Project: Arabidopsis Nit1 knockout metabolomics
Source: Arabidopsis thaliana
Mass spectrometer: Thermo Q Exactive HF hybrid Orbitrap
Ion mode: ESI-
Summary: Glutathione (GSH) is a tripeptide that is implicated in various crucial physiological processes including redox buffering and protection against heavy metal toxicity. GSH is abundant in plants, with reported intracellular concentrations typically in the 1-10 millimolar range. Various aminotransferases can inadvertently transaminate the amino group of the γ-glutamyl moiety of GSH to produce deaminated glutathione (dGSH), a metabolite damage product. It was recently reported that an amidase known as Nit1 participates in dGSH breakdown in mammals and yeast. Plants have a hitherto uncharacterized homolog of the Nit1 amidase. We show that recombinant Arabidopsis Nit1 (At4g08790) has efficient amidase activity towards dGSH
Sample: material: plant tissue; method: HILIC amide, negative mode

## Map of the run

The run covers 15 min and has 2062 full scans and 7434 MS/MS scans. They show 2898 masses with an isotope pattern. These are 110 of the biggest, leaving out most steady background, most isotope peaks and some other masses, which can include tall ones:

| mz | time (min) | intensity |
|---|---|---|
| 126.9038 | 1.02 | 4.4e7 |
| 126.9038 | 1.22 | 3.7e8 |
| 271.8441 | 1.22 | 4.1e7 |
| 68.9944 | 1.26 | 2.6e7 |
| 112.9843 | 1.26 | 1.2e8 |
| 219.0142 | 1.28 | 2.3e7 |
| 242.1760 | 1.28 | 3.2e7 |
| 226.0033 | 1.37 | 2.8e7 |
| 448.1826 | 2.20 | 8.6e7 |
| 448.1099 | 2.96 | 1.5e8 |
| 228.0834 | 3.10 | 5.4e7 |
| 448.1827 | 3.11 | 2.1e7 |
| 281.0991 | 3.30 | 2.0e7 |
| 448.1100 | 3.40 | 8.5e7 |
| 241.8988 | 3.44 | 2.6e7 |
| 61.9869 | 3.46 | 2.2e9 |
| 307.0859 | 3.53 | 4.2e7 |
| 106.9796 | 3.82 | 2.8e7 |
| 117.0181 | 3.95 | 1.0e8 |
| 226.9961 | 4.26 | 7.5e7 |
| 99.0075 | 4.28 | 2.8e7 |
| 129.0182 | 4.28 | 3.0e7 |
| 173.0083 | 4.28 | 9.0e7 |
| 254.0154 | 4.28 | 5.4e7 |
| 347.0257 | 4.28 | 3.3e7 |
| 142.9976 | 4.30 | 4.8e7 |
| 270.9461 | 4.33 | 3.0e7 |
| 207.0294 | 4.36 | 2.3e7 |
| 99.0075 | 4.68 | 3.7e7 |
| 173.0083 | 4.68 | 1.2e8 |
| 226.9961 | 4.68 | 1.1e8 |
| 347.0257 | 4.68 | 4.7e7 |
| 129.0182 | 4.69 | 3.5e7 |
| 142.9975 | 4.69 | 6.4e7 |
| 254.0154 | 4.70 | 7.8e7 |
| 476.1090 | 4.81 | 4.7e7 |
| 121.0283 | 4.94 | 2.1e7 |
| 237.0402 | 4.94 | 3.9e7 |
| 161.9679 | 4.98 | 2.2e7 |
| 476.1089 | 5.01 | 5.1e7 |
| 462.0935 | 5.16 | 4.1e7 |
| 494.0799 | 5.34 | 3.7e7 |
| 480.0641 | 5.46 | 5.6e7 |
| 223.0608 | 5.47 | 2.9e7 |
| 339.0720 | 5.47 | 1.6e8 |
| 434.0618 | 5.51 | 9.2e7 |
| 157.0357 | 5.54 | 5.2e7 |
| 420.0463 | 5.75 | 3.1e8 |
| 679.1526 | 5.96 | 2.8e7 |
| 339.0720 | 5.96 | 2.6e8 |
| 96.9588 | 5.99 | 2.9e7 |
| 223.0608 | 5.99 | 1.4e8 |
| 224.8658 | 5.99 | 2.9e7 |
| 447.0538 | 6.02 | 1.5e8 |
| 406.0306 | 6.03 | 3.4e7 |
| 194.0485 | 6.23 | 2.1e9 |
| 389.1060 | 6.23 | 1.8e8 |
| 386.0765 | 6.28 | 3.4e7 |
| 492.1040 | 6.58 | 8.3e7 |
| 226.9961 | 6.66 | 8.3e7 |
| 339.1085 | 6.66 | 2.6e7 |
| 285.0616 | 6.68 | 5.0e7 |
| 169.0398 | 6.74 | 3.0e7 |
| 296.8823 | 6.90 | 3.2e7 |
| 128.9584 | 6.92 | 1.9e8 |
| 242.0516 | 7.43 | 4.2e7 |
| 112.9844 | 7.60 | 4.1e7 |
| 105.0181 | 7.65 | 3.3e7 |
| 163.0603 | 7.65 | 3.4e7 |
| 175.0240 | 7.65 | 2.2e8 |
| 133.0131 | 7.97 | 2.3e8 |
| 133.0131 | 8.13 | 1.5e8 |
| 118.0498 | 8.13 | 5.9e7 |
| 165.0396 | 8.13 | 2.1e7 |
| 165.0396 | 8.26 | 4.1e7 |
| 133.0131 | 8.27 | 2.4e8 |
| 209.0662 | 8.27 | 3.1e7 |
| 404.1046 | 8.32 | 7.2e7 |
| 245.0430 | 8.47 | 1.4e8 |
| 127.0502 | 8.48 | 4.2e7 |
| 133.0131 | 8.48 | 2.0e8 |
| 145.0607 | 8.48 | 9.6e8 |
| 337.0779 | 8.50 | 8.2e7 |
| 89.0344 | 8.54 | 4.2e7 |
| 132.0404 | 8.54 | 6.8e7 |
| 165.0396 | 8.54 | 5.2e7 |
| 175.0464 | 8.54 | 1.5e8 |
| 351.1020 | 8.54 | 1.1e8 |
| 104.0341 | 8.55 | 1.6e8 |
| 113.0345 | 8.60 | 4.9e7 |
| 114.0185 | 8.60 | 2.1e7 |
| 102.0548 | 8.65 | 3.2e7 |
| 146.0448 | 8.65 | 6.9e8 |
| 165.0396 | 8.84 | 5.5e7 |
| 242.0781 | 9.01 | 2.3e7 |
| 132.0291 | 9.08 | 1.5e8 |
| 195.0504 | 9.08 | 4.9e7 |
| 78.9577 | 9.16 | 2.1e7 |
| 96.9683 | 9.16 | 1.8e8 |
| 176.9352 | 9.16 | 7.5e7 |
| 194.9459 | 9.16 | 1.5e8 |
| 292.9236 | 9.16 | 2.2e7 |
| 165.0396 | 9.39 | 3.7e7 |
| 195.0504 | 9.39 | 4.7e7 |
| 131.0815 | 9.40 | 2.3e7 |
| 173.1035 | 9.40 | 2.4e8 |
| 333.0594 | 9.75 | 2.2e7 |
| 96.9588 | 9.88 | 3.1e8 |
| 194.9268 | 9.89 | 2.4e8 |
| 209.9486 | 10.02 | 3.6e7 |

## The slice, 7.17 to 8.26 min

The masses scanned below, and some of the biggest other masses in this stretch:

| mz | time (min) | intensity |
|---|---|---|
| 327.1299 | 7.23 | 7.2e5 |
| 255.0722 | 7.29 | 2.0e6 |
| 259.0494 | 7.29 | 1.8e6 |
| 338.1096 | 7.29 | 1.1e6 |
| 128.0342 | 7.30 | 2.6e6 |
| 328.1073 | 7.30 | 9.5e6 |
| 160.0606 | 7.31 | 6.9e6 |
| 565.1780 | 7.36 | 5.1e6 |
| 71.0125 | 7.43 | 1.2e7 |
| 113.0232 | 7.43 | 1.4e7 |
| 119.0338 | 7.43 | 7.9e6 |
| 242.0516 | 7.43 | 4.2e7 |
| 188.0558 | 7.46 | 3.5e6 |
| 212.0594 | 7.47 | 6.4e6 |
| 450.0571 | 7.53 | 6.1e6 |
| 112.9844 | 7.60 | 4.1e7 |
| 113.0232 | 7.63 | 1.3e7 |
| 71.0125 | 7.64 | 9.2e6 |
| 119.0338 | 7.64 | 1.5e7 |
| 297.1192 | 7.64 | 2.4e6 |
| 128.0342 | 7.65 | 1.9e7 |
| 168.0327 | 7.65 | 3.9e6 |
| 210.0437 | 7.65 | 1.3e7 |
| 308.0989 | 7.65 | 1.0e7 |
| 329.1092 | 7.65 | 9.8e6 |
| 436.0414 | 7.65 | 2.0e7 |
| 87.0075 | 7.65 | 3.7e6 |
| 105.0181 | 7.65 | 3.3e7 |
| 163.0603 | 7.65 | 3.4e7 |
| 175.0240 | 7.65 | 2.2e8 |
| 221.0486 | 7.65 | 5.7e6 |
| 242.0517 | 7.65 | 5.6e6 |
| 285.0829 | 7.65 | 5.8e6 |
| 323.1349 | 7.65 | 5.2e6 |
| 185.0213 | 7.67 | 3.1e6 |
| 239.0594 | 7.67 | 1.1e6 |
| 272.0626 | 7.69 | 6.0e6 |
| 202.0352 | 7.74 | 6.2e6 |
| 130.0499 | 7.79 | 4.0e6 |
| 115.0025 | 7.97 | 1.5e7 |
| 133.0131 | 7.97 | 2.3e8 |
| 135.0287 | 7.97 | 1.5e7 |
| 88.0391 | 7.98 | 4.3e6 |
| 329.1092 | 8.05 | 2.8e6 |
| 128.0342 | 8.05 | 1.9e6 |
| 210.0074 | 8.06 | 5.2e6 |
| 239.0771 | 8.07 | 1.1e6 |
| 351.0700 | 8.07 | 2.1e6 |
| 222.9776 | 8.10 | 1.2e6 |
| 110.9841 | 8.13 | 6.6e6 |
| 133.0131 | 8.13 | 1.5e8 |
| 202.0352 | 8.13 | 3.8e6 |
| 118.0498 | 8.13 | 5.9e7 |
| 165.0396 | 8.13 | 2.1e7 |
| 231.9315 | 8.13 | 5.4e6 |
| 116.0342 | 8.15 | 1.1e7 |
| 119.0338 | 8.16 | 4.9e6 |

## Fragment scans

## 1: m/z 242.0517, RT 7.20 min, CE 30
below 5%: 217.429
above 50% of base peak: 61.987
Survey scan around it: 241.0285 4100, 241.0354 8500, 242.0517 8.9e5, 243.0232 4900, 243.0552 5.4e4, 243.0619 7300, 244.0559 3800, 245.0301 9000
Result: Best ion formula, uncertain: C6H12NO9-. This scan alone may not settle the call.

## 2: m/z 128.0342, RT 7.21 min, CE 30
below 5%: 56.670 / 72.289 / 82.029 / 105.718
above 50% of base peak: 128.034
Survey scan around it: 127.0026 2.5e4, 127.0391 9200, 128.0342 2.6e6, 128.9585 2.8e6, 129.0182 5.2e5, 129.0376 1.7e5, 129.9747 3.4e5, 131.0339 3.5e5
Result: The ion is C5H6NO3-. This scan alone may not settle the call.

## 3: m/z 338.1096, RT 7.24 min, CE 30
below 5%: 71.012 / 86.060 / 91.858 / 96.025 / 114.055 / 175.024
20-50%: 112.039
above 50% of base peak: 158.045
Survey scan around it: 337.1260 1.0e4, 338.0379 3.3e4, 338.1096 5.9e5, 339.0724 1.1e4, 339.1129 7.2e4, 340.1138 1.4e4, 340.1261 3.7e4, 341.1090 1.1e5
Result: Mass differences fit C6H12O6 to 158.045. Ranked ion formulas (unconfirmed): C12H20NO10-, score 0.76. The first would be C12H21NO10 as [M-H]-. If C12H20NO10-: fragments: 175.024 C6H7O6-, 158.045 C6H8NO4-, 114.055 C5H8NO2-, 112.039 C5H6NO2-.

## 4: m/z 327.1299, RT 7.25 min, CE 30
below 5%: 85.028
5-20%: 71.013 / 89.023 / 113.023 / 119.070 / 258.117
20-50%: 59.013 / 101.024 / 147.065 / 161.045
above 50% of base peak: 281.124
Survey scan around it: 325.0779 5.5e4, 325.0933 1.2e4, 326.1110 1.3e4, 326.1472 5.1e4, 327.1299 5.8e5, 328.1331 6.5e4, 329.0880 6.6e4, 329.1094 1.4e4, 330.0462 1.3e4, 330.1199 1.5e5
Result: The ion is C12H23O10-.
Annotated peaks: 161.045 C6H9O5-; 147.065 C6H11O4-; 119.070 C5H11O3-; 113.023 C5H5O3-; 101.024 C4H5O3-; 89.023 C3H5O3-; 85.028 C4H5O2-; 71.013 C3H3O2-; 59.013 C2H3O2-

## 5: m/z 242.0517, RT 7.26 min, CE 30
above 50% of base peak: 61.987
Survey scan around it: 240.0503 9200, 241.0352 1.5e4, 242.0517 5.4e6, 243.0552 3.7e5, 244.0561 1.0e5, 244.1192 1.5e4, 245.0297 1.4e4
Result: Best ion formula, uncertain: C6H12NO9-. This scan alone may not settle the call.

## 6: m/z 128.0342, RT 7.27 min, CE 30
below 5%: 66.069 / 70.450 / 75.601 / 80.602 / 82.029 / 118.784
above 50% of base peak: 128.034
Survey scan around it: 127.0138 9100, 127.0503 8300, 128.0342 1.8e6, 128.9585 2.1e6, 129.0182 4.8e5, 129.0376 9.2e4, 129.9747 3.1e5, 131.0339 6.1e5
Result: The ion is C5H6NO3-. This scan alone may not settle the call.

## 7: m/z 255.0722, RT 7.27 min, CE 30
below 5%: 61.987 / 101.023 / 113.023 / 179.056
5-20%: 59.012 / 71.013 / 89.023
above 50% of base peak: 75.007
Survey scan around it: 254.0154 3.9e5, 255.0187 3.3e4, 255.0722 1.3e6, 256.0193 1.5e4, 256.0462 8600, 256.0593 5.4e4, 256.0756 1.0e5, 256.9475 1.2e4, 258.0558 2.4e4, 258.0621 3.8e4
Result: Best ion formula, uncertain: C8H15O9-.
Chance of each structure for C8H16O9 [M-H]-: O=C(CO)OC(O)C(O)C(O)C(O)C(O)CO (0.19); 2,3,4,5,6,7,8-heptahydroxyoctanoic acid, O=C(O)C(O)C(O)C(O)C(O)C(O)C(O)CO (0.08); 2-[(2R,3S,4R,5R)-1,2,3,4,5,6-hexahydroxyhexoxy]acetic acid, O=C(O)COC(O)C(O)C(O)C(O)C(O)CO (0.07); something else (0.66)
Annotated peaks: 89.023 C3H5O3-; 75.007 C2H3O3-; 71.013 C3H3O2-; 59.012 C2H3O2-

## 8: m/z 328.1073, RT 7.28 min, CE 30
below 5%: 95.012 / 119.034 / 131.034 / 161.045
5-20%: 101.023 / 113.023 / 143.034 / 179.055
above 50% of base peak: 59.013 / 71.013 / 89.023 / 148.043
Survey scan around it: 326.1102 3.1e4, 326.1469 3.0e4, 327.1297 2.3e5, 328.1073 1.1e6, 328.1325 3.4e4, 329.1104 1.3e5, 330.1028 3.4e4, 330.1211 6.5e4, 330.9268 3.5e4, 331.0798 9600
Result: Mass differences fit C6H12O6 to 148.043. By mass alone: 113.023 C5H5O3-, 101.023 C4H5O3-, 89.023 C3H5O3-, 71.013 C3H3O2-, 59.013 C2H3O2-. Ranked ion formulas (unconfirmed): C11H22NO8S-, score 0.40; C11H24NO6P2-, score 0.21.

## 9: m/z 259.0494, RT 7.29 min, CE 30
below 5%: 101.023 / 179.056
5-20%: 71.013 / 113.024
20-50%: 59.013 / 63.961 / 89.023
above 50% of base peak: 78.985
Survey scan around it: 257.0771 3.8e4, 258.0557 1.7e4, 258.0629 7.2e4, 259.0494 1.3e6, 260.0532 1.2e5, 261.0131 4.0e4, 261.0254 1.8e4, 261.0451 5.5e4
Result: [M-H]- of C7H16O8S; best candidate, uncertain: 1-methylsulfonylhexane-1,2,3,4,5,6-hexol, CS(=O)(=O)C(O)C(O)C(O)C(O)C(O)CO.
Chance of each structure for C7H16O8S [M-H]-: 1-methylsulfonylhexane-1,2,3,4,5,6-hexol, CS(=O)(=O)C(O)C(O)C(O)C(O)C(O)CO (0.68); something else (0.32)
Annotated peaks: 179.056 C6H11O6- (loss of CH4O2S); 113.024 C5H5O3-; 89.023 C3H5O3-; 78.985 CH3O2S-; 71.013 C3H3O2-; 59.013 C2H3O2-

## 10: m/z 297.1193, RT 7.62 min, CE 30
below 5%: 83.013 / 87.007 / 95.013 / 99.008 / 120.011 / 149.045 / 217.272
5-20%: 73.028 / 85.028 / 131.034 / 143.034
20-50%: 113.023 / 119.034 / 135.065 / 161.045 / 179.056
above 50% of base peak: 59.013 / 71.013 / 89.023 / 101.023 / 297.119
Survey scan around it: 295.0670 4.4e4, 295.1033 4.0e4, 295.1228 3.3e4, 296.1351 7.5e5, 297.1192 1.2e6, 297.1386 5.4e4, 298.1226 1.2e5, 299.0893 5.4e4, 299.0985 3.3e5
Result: The ion is C11H21O9-.
Annotated peaks: 297.119 C11H21O9- precursor; 179.056 C6H11O6-; 161.045 C6H9O5-; 149.045 C5H9O5-; 143.034 C6H7O4-; 135.065 C5H11O4-; 131.034 C5H7O4-; 119.034 C4H7O4-; 113.023 C5H5O3-; 101.023 C4H5O3-; 89.023 C3H5O3-; 85.028 C4H5O2-; 73.028 C3H5O2-; 71.013 C3H3O2-; 59.013 C2H3O2-

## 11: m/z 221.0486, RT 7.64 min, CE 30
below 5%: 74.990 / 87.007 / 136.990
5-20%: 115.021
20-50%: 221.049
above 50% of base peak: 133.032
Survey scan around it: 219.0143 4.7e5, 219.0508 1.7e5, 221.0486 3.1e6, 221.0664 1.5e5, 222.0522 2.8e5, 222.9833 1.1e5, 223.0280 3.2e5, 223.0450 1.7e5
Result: Best ion formula, uncertain: C8H13O5S-.
Annotated peaks: 221.049 C8H13O5S- precursor; 133.032 C5H9O2S- (loss of C3H4O3); 115.021 C5H7OS-; 87.007 C3H3O3-

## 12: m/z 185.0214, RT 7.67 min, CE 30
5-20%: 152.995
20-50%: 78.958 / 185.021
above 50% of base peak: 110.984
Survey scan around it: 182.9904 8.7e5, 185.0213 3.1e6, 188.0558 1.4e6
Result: The ion is C4H10O6P-. Likely class: Organic phosphoric acids and derivatives.
Annotated peaks: 185.021 C4H10O6P- precursor; 152.995 C3H6O5P- (loss of CH4O); 110.984 CH4O4P- (loss of C3H6O2); 78.958 O3P-

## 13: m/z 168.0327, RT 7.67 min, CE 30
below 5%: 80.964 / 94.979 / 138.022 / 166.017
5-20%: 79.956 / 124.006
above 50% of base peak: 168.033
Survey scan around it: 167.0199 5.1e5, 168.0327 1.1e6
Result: Best formula C4H11NO4S as [M-H]-; not identified further.
Annotated peaks: 168.033 C4H10NO4S- precursor; 138.022 C3H8NO3S- (loss of CH2O); 124.006 C2H6NO3S- (loss of C2H4O); 94.979 CH3O3S- (loss of C3H7NO); 80.964 HO3S- (loss of C4H9NO)

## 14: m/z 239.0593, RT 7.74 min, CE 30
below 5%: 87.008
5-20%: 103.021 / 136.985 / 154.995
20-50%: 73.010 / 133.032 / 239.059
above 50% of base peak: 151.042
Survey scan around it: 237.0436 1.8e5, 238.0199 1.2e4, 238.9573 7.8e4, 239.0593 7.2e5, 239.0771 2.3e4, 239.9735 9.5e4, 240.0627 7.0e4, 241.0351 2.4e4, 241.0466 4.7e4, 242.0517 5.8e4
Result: Best ion formula, uncertain: C8H15O6S-.
Annotated peaks: 239.059 C8H15O6S- precursor; 151.042 C5H11O3S- (loss of C3H4O3); 133.032 C5H9O2S-; 103.021 C4H7OS-; 73.010 C3H5S-

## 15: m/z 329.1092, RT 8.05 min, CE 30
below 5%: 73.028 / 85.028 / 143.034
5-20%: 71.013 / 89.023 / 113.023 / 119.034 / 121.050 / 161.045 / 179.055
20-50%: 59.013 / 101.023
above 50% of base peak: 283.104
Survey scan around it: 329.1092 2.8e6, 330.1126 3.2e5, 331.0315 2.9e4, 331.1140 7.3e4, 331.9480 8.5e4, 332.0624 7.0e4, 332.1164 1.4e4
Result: The ion is C11H21O11-.
Annotated peaks: 179.055 C6H11O6-; 161.045 C6H9O5-; 121.050 C4H9O4-; 119.034 C4H7O4-; 113.023 C5H5O3-; 101.023 C4H5O3-; 89.023 C3H5O3-; 71.013 C3H3O2-; 59.013 C2H3O2-

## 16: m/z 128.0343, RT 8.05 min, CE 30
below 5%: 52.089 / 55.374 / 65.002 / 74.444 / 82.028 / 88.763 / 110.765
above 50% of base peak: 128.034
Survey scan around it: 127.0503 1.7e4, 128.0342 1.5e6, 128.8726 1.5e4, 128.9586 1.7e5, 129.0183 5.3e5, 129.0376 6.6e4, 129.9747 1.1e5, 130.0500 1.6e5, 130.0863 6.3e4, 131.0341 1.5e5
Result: The ion is C5H6NO3-. This scan alone may not settle the call.

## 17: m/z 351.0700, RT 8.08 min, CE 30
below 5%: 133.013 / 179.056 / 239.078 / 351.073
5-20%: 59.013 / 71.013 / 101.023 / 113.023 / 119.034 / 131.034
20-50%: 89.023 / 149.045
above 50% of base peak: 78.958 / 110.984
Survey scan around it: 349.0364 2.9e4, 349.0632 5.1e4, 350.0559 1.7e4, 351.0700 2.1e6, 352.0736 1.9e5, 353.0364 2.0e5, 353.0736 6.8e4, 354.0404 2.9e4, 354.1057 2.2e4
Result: Ranked ion formulas (unconfirmed): C9H20O12P-, score 0.56; C10H16N4O8P-, score 0.42. The first would be C9H21O12P as [M-H]-. If C9H20O12P-: assigned product ions: 149.045 C5H9O5-, 131.034 C5H7O4-, 119.034 C4H7O4-, 113.023 C5H5O3-, 110.984 CH4O4P-, 101.023 C4H5O3-, 89.023 C3H5O3-, 78.958 O3P-, 71.013 C3H3O2-, 59.013 C2H3O2-.

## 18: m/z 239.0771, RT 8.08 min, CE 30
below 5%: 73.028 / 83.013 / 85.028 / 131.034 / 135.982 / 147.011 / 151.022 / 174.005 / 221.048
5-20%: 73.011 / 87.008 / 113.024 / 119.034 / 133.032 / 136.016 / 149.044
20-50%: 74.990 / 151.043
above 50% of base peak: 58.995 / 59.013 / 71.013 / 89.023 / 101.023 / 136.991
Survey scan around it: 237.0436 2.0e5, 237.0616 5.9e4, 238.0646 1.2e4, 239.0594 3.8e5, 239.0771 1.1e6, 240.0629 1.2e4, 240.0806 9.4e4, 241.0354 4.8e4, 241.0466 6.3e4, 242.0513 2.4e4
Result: Best ion formula, uncertain: C8H15O8-.
Annotated peaks: 149.044 C5H9O5- (loss of C3H6O3); 131.034 C5H7O4-; 119.034 C4H7O4-; 113.024 C5H5O3-; 101.023 C4H5O3-; 89.023 C3H5O3-; 87.008 C3H3O3-; 73.028 C3H5O2-; 71.013 C3H3O2-; 59.013 C2H3O2-

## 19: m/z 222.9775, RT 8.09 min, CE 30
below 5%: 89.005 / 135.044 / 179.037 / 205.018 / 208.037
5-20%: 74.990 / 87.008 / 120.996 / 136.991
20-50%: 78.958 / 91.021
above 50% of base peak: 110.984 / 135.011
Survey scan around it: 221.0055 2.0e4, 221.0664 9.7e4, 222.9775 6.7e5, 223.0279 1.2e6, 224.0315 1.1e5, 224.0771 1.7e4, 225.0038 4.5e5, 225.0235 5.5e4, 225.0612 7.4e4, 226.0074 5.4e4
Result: The ion is C2H9O8P2-. Much of the strong signal is not assigned to this ion. The spectrum may be mixed.

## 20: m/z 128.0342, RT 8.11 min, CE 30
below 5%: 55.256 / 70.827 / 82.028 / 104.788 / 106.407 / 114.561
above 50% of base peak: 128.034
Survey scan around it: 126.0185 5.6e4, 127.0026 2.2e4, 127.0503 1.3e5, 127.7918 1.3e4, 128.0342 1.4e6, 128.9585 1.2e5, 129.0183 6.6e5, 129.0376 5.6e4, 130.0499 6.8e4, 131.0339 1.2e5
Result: The ion is C5H6NO3-. This scan alone may not settle the call.

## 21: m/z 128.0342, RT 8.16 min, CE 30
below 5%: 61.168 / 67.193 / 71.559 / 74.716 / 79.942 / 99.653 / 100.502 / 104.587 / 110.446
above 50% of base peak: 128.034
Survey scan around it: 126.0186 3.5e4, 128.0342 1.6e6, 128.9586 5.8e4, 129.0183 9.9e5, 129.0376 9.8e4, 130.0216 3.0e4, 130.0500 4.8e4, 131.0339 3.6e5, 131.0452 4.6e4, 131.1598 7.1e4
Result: The ion is C5H6NO3-. This scan alone may not settle the call.

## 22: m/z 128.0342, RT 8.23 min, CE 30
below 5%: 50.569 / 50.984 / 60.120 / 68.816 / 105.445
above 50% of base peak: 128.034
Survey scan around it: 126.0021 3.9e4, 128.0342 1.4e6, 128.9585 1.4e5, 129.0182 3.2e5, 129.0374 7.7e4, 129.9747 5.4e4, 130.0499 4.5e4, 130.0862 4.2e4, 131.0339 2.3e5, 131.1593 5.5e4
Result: The ion is C5H6NO3-. This scan alone may not settle the call.

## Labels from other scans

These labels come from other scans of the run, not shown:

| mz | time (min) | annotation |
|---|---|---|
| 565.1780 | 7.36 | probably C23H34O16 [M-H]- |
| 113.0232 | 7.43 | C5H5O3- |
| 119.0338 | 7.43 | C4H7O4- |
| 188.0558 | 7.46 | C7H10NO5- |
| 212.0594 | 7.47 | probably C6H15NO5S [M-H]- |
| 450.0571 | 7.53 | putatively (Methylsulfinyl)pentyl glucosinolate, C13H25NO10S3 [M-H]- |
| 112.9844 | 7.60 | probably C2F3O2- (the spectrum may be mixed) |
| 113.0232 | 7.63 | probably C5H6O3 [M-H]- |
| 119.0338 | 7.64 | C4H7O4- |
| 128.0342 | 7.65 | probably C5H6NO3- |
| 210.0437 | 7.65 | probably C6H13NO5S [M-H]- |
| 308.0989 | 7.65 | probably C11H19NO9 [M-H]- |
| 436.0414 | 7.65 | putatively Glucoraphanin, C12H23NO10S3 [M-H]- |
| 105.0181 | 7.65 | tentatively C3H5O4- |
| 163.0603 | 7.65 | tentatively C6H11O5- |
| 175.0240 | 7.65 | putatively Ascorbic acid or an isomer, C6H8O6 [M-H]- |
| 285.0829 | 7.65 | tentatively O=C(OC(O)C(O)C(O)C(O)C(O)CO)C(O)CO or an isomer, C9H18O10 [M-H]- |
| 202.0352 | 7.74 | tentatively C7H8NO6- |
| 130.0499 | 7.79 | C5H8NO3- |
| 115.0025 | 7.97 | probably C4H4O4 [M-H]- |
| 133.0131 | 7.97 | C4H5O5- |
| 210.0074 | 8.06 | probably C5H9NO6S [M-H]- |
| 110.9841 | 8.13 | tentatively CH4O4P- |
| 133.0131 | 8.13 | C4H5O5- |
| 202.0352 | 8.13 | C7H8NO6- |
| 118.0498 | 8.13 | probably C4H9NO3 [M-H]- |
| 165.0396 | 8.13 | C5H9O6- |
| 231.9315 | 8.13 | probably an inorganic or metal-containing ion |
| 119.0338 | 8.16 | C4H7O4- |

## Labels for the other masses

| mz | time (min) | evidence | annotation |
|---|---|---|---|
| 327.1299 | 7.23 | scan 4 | C12H23O10- |
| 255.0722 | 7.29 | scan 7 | tentatively C8H15O9- |
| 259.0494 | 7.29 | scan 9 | tentatively 1-methylsulfonylhexane-1,2,3,4,5,6-hexol, C7H16O8S [M-H]- |
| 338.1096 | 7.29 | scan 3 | unknown |
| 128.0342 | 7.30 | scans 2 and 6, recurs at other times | probably C5H6NO3- (perhaps background, or a peak's tail) |
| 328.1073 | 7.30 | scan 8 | unknown |
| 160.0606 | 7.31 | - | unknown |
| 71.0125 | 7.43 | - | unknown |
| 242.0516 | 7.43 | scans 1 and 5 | tentatively C6H12NO9- |
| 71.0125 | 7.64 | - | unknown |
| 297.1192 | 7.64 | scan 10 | C11H21O9- |
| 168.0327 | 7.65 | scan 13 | probably C4H11NO4S [M-H]- |
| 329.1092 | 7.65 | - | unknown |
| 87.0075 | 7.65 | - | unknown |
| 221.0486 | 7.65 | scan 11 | tentatively C8H13O5S- |
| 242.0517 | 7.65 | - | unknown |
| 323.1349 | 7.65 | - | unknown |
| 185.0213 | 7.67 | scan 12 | C4H10O6P- |
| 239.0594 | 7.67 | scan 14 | tentatively C8H15O6S- |
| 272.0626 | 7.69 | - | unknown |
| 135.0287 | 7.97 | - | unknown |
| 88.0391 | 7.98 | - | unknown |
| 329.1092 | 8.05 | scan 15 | C11H21O11- |
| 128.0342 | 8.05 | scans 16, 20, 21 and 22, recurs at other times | probably C5H6NO3- (perhaps background, or a peak's tail) |
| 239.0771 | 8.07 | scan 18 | tentatively C8H15O8- |
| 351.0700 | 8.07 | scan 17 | unknown |
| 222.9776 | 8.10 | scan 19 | probably C2H9O8P2- (the spectrum may be mixed) |
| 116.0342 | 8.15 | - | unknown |